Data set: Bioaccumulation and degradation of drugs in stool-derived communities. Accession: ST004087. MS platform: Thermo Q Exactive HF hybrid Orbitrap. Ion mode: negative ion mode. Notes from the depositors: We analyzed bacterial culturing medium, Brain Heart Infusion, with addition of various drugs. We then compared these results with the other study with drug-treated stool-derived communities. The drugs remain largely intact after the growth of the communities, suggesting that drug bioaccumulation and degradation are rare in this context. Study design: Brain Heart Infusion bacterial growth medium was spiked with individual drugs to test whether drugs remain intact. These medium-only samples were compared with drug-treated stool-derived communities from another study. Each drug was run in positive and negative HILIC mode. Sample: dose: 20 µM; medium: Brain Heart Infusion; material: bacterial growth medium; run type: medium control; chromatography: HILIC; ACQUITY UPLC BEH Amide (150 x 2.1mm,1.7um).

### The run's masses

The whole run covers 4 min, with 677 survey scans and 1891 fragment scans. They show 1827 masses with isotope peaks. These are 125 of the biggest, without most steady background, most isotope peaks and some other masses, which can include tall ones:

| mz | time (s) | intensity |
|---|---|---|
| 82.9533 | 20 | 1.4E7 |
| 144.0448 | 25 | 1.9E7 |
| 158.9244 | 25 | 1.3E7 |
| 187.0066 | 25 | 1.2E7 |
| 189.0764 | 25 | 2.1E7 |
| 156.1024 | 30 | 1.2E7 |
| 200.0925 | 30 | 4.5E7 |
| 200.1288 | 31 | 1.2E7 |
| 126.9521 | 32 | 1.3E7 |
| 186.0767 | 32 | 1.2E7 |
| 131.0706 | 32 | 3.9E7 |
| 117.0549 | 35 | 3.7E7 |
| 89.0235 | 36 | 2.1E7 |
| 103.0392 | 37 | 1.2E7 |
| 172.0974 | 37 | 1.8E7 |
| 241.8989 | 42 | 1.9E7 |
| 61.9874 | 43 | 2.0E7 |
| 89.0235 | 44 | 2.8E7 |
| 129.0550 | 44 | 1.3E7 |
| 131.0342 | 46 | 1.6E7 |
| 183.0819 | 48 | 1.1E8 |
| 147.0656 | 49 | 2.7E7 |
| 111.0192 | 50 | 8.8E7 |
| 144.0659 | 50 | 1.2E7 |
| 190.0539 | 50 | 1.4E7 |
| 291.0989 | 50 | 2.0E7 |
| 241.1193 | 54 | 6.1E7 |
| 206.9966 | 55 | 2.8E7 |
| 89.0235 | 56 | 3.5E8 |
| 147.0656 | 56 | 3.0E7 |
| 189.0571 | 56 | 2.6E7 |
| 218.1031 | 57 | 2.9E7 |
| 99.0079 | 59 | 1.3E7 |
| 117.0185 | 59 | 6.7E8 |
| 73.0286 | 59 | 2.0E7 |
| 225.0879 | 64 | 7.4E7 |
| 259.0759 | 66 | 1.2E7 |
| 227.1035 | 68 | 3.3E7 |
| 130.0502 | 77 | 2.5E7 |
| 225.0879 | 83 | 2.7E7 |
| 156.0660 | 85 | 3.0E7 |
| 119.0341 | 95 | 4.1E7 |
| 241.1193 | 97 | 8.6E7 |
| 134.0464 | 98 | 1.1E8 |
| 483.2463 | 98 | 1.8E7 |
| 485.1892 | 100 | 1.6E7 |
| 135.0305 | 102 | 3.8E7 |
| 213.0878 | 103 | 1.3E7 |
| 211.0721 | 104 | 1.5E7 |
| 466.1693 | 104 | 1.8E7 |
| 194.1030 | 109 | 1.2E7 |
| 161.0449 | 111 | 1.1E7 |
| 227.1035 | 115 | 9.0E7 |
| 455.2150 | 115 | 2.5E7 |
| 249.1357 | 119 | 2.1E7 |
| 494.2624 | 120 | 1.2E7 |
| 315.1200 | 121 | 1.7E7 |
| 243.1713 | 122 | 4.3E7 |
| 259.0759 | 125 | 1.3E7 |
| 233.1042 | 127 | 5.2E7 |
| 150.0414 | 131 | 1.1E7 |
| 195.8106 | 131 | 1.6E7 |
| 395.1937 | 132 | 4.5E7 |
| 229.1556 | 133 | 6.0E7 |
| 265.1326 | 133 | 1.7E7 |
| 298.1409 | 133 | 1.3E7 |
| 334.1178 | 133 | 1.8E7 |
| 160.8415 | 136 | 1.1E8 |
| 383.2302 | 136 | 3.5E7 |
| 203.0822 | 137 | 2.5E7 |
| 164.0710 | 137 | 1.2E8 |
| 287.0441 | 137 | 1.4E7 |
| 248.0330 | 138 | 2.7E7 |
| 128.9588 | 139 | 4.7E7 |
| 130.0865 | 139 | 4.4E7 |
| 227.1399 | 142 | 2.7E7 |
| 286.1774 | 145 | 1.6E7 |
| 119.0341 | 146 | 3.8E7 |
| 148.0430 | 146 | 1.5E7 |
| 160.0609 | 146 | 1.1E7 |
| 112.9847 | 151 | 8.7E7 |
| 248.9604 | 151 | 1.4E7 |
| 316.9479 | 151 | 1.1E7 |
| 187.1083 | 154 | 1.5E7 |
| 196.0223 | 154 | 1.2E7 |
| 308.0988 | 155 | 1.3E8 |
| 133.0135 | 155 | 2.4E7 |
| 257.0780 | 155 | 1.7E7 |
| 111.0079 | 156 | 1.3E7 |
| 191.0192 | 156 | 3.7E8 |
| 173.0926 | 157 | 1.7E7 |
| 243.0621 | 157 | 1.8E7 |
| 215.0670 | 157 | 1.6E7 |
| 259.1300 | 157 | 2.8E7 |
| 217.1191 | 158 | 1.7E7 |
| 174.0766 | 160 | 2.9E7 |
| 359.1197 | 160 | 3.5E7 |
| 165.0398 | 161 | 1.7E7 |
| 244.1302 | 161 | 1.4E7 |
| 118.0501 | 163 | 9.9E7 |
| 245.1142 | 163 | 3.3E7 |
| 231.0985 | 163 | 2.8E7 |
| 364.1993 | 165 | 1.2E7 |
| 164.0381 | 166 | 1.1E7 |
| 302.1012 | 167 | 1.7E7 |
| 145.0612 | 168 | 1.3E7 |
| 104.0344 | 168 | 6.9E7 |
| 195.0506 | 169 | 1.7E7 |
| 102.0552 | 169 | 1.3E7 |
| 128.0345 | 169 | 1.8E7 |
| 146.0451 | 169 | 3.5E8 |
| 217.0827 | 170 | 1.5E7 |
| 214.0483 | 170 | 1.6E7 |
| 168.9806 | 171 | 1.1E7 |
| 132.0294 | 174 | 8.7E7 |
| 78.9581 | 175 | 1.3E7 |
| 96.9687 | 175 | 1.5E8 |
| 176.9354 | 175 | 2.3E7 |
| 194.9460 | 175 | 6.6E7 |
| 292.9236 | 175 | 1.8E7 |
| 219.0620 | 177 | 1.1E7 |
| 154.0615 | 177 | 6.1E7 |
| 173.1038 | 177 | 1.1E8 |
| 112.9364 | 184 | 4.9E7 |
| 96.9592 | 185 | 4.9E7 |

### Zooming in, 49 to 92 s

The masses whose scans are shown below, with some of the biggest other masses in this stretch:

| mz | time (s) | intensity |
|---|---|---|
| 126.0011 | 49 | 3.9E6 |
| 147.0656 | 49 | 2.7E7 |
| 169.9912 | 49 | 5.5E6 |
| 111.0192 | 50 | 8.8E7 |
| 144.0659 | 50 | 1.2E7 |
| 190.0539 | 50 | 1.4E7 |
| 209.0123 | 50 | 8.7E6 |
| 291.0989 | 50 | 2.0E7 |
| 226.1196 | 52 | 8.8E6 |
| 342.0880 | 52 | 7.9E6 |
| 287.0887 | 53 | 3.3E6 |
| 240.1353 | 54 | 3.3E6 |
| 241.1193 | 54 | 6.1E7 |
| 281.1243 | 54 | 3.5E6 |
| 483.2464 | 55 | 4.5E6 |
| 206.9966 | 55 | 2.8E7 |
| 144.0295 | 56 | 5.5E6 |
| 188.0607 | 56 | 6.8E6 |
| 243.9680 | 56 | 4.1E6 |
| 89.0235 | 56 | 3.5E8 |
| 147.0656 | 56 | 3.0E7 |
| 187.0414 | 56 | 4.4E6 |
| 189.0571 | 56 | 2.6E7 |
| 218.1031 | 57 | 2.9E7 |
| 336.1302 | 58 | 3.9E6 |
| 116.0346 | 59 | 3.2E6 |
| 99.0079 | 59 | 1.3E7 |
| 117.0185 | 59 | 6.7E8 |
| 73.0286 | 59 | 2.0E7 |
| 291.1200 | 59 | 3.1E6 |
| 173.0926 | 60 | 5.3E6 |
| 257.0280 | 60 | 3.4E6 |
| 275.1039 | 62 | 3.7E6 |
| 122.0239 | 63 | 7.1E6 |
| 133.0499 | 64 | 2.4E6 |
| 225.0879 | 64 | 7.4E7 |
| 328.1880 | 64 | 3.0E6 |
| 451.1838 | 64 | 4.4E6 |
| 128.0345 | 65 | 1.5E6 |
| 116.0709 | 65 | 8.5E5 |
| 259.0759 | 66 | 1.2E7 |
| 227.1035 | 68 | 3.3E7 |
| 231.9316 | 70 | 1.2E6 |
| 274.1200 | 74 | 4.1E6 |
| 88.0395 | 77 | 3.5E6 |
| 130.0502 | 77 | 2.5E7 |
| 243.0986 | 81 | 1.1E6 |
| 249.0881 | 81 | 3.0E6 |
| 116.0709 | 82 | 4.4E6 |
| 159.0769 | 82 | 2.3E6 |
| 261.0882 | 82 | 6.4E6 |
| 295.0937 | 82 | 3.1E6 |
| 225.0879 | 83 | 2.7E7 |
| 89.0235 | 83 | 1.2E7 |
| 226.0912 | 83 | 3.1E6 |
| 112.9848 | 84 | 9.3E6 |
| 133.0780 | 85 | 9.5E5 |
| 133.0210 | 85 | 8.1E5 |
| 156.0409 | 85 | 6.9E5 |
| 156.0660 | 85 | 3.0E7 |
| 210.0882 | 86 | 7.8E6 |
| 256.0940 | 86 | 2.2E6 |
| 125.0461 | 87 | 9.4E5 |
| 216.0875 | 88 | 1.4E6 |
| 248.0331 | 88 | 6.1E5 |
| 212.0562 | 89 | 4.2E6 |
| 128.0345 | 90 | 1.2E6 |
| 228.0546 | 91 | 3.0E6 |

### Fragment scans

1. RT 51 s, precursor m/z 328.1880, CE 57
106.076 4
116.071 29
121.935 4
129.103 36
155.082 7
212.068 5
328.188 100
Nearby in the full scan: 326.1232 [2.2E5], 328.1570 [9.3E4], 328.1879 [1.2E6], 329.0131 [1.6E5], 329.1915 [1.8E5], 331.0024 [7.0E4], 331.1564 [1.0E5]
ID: The ion is C15H26N3O5-. (p = 0.94).
Peaks: 328.188 C15H26N3O5- precursor | 155.082 C7H11N2O2- | 129.103 C6H13N2O- | 116.071 C5H10NO2-

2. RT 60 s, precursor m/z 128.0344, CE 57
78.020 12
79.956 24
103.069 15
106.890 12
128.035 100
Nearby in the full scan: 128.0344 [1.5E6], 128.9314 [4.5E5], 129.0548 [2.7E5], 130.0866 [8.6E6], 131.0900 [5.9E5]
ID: Ion formula probably C5H6NO3-.

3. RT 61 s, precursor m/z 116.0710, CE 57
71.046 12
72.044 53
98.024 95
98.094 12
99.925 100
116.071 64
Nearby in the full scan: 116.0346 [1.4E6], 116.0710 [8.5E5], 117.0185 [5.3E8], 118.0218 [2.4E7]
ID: Ion formula probably C5H10NO2-. The spectrum may be mixed.

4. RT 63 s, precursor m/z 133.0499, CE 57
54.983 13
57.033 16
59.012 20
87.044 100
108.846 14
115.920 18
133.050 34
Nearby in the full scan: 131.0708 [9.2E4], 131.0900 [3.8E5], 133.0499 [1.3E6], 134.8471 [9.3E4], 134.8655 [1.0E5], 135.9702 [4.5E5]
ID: Ion formula probably C5H9O4-. (p = 0.76).
Peaks: 133.050 C5H9O4- precursor | 87.044 C4H7O2- | 59.012 C2H3O2- | 57.033 C3H5O-

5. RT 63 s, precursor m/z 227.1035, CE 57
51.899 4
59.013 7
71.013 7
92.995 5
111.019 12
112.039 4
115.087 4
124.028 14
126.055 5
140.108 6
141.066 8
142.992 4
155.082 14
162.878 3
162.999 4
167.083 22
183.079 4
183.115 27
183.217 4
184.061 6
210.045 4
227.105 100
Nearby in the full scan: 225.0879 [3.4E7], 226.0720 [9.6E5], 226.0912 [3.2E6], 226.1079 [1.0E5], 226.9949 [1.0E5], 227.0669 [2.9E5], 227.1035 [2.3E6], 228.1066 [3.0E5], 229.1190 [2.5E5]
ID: Unknown.

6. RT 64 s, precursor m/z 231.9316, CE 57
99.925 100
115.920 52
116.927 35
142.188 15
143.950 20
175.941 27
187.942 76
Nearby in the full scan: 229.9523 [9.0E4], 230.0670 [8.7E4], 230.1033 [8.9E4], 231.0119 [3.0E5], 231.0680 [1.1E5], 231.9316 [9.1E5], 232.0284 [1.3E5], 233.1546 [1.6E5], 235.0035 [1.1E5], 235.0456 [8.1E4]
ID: Reads as inorganic or metal-containing ion. (p = 0.80)

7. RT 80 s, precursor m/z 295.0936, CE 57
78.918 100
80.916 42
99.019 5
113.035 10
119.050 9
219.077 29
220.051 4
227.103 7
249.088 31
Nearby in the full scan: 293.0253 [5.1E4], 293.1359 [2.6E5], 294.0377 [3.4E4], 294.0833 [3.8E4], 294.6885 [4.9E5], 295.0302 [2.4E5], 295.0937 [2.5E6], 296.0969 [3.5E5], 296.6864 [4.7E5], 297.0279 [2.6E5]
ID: Ion formula probably C13H15N2O6-.

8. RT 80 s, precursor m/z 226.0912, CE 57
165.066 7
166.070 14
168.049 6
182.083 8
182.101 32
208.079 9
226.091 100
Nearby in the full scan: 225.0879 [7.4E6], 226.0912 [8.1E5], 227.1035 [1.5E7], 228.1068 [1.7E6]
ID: Ion formula probably C7H16NO7-. This scan alone may not settle the call. (p = 0.68).
Peaks: 226.091 C7H16NO7- precursor | 182.101 C6H16NO5- | 168.049 C4H10NO6- | 166.070 C5H12NO5-

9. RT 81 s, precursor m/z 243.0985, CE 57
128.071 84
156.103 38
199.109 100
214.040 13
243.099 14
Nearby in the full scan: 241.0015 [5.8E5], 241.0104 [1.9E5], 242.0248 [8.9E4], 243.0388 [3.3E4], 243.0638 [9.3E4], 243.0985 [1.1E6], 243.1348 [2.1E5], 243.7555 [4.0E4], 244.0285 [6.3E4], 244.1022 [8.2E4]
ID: Ion formula probably C10H15N2O5-. (p = 0.74). Likely class: Carboxylic acids and derivatives.
Peaks: 243.099 C10H15N2O5- precursor | 199.109 C9H15N2O3- | 156.103 C8H14NO2- | 128.071 C6H10NO2-

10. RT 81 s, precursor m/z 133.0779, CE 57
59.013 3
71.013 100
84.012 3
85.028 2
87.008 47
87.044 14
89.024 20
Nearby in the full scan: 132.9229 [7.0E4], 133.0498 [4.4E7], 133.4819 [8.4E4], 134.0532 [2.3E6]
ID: No annotation. The spectrum may be mixed.

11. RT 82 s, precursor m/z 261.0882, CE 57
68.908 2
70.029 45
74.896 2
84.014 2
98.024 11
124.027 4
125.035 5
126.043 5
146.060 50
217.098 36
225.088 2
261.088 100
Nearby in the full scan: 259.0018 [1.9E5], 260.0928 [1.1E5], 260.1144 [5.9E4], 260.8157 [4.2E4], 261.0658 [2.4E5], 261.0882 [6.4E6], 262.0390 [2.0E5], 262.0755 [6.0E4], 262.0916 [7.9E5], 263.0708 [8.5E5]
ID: [M-H]- of C13H14N2O4; a weak lead is O=C(O)CC1NC(=O)C(Cc2ccccc2)NC1=O or something close to it. (p = 0.67). Likely class: Carboxylic acids and derivatives.
Peaks: 261.088 C13H13N2O4- precursor | 217.098 C12H13N2O2- | 146.060 C9H8NO- | 125.035 C5H5N2O2- | 98.024 C4H4NO2- | 70.029 C3H4NO-

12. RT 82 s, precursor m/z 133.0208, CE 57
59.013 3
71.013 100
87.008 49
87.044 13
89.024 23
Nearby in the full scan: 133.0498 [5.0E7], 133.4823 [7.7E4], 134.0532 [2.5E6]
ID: Unassigned. The spectrum may be mixed.

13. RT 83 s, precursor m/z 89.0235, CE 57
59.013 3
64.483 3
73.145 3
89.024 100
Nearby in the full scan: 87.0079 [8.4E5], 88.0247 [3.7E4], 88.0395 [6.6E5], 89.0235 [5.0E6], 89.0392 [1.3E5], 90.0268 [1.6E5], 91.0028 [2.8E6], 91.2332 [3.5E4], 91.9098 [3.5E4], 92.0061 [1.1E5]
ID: The ion is C3H5O3-. This scan alone may not settle the call.

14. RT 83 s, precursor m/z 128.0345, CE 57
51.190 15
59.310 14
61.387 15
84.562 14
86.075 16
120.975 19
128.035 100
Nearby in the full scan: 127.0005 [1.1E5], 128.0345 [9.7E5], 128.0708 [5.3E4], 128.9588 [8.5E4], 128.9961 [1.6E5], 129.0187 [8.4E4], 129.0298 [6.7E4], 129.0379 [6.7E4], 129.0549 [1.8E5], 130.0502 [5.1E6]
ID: Ion formula probably C5H6NO3-. This scan alone may not settle the call.

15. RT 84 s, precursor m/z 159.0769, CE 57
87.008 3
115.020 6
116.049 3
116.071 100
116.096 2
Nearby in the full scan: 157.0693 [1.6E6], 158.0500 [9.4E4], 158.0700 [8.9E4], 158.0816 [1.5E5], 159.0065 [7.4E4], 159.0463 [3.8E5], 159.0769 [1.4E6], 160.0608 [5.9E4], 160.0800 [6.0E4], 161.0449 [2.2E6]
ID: [M-H]- of C6H12N2O3; best candidate, uncertain: N-carbamoyl-valine, CC(C)C(NC(N)=O)C(=O)O. (p = 0.61).
Candidates for C6H12N2O3 [M-H]-, with the chance of each: N-carbamoyl-valine, CC(C)C(NC(N)=O)C(=O)O: 0.61 | other: 0.39
Peaks: 116.071 C5H10NO2-

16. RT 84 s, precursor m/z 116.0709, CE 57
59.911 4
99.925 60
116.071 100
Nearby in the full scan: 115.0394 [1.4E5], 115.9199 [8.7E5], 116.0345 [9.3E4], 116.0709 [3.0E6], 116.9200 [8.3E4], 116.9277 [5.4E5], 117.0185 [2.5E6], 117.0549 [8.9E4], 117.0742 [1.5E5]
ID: Appears at about the same time as scan 15, whose fragments include this mass, so it may be a piece broken off in the ion source. Without that clue: The ion is C5H10NO2-. This scan alone may not settle the call.

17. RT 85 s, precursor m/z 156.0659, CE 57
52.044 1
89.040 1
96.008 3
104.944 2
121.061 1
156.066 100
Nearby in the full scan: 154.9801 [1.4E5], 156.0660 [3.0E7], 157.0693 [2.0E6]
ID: Ion formula probably C7H10NO3-.

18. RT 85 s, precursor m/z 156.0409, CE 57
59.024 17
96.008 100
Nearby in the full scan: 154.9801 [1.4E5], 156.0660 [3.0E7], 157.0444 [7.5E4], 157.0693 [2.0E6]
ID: Likely formula C5H7N3O3 ([M-H]-, ion C5H6N3O3-). (p = 0.94).
Peaks: 96.008 C4H2NO2-

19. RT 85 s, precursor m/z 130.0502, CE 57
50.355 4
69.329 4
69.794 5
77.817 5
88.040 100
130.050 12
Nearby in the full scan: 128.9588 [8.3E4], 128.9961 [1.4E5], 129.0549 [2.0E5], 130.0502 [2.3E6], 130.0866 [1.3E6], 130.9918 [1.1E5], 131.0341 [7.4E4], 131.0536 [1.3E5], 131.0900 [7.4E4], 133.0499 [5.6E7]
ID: The ion is C5H8NO3-. This scan alone may not settle the call. (p = 0.98).
Candidates for C5H9NO3 [M-H]-, with the chance of each: N-acetylalanine, CC(=O)NC(C)C(=O)O: 0.27 | N-Acetyl-beta-alanine, CC(=O)NCCC(=O)O: 0.05 | other: 0.68
Peaks: 130.050 C5H8NO3- precursor | 88.040 C3H6NO2-

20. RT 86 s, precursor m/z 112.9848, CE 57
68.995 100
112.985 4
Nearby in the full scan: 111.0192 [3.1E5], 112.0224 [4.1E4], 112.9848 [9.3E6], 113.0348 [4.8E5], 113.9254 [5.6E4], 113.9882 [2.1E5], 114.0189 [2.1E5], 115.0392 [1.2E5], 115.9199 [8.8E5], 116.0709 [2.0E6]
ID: [M-H]- of C2HF3O2, probably Trifluoroacetic acid, O=C(O)C(F)(F)F. (p = 0.77). Likely class: Carboxylic acids and derivatives. This scan alone may not settle the call.
Candidates for C2HF3O2 [M-H]-, with the chance of each: Trifluoroacetic acid, O=C(O)C(F)(F)F: 0.77 | other: 0.23
Peaks: 112.985 C2F3O2- precursor | 68.995 CF3-

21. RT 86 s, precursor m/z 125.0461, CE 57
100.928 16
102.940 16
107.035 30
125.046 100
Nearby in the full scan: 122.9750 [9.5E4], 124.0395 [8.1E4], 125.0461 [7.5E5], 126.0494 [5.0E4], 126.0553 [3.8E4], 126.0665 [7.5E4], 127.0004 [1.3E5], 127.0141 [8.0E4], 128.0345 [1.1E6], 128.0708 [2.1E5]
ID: Likely formula C4H6N4O ([M-H]-, ion C4H5N4O-).

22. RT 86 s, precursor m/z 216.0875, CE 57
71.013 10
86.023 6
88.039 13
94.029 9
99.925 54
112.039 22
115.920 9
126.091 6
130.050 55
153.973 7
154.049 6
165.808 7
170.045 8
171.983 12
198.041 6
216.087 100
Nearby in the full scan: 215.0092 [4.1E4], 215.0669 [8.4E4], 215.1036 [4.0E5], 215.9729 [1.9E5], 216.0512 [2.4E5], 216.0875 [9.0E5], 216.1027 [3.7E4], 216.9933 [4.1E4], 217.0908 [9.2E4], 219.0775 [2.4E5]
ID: Ion formula probably C9H14NO5-. (p = 0.82).
Peaks: 216.087 C9H14NO5- precursor | 170.045 C7H8NO4- | 154.049 C7H8NO3- | 130.050 C5H8NO3- | 126.091 C7H12NO- | 112.039 C5H6NO2- | 94.029 C5H4NO- | 88.039 C3H6NO2- | 86.023 C3H4NO2- | 71.013 C3H3O2-

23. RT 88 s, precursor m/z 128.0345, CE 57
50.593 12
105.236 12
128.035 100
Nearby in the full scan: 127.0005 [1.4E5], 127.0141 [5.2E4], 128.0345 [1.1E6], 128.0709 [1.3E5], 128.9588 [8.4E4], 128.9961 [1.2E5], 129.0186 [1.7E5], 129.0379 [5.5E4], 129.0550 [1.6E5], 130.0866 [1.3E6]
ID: The ion is C5H6NO3-. This scan alone may not settle the call.

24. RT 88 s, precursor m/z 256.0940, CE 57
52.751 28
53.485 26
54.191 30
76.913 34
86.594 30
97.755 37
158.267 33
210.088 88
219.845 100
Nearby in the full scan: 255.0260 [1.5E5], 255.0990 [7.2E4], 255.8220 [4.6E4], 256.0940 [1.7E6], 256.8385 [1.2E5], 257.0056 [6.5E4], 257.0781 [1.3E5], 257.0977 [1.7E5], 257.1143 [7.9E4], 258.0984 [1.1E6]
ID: Ion formula probably C10H14N3O5-. Much of the strong signal is not assigned to this ion.

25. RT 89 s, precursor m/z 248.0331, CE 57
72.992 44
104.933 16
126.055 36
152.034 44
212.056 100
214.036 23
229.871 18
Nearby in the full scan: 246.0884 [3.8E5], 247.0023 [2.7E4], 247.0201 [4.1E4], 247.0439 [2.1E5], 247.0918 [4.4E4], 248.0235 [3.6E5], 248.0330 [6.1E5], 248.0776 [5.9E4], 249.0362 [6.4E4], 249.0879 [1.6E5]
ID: Ion formula probably C9H11ClNO5-. This scan alone may not settle the call. (p = 0.73).
Peaks: 212.056 C9H10NO5- | 152.034 C7H6NO3- | 126.055 C6H8NO2- | 72.992 C2HO3-

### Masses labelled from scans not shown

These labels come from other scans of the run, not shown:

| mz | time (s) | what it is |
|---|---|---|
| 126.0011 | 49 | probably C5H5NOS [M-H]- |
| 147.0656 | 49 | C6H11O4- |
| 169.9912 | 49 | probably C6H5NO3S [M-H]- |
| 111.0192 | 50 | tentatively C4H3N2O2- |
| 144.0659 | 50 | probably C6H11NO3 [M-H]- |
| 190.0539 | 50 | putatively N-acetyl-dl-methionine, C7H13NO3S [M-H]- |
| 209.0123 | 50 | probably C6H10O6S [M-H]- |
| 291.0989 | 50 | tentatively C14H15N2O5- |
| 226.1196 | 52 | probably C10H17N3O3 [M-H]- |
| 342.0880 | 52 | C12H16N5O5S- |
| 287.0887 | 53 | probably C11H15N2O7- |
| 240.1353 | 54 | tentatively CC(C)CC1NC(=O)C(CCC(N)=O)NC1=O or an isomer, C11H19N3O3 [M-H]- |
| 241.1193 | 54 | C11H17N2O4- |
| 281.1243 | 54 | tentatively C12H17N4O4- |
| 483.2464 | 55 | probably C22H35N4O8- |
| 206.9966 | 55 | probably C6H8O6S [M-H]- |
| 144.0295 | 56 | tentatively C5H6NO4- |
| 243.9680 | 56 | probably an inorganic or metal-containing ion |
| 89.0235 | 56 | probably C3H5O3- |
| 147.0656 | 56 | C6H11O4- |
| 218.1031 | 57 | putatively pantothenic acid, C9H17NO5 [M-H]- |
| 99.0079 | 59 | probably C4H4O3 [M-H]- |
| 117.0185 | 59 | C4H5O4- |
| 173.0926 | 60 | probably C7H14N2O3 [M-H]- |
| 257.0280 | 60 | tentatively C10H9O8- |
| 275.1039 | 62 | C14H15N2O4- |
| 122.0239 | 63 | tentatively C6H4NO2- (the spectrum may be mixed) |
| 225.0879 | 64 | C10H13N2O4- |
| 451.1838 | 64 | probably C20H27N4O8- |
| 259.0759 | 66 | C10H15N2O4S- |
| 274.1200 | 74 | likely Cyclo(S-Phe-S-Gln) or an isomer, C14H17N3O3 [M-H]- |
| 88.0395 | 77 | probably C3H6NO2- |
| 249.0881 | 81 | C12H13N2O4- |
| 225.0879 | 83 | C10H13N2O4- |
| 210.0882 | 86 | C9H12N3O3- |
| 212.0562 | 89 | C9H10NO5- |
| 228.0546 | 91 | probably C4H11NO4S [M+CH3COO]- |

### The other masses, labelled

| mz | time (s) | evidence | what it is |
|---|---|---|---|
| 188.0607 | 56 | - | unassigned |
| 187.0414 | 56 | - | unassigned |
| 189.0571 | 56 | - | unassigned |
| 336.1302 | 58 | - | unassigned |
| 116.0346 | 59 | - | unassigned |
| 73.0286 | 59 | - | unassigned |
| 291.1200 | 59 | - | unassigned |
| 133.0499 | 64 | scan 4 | tentatively C5H9O4- |
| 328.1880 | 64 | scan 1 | C15H26N3O5- |
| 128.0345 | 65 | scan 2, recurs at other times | tentatively C5H6NO3- (perhaps background, or a peak's tail) |
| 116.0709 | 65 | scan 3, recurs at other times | tentatively C5H10NO2- (the spectrum may be mixed) (perhaps background, or a peak's tail) |
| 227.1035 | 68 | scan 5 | unassigned |
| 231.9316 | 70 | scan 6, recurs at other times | probably an inorganic or metal-containing ion (perhaps background, or a peak's tail) |
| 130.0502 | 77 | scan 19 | probably C5H8NO3- |
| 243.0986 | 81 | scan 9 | tentatively C10H15N2O5- |
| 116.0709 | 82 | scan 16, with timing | C5H10NO2-, probably an in-source fragment of the molecule that gives 159.0769 (tentatively N-carbamoyl-valine) |
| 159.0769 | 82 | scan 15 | tentatively N-carbamoyl-valine, C6H12N2O3 [M-H]- |
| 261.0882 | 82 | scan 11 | tentatively O=C(O)CC1NC(=O)C(Cc2ccccc2)NC1=O or an isomer, C13H14N2O4 [M-H]- |
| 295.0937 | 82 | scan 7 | tentatively C13H15N2O6- |
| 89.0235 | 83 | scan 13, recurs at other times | probably C3H5O3- (perhaps background, or a peak's tail) |
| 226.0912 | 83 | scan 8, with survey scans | probably an isotope peak of 225.0879, and not the ion that its scan alone suggests |
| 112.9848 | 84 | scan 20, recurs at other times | likely Trifluoroacetic acid, C2HF3O2 [M-H]-, usually a lab contaminant (perhaps background, or a peak's tail) |
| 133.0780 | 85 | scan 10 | unassigned |
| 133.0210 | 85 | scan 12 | unassigned |
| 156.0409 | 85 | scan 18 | probably C5H7N3O3 [M-H]- |
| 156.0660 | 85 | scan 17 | tentatively C7H10NO3- |
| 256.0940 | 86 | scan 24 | tentatively C10H14N3O5- (the spectrum may be mixed) |
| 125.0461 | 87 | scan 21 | probably C4H6N4O [M-H]- |
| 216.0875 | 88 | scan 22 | tentatively C9H14NO5- |
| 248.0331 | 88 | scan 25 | tentatively C9H11ClNO5- |
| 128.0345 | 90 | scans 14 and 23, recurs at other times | tentatively C5H6NO3- (perhaps background, or a peak's tail) |

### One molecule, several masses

- At 82 s, 2 masses probably come from one molecule, tentatively N-carbamoyl-valine (C6H12N2O3): 159.0769 [M-H]- and 116.0709 fragment.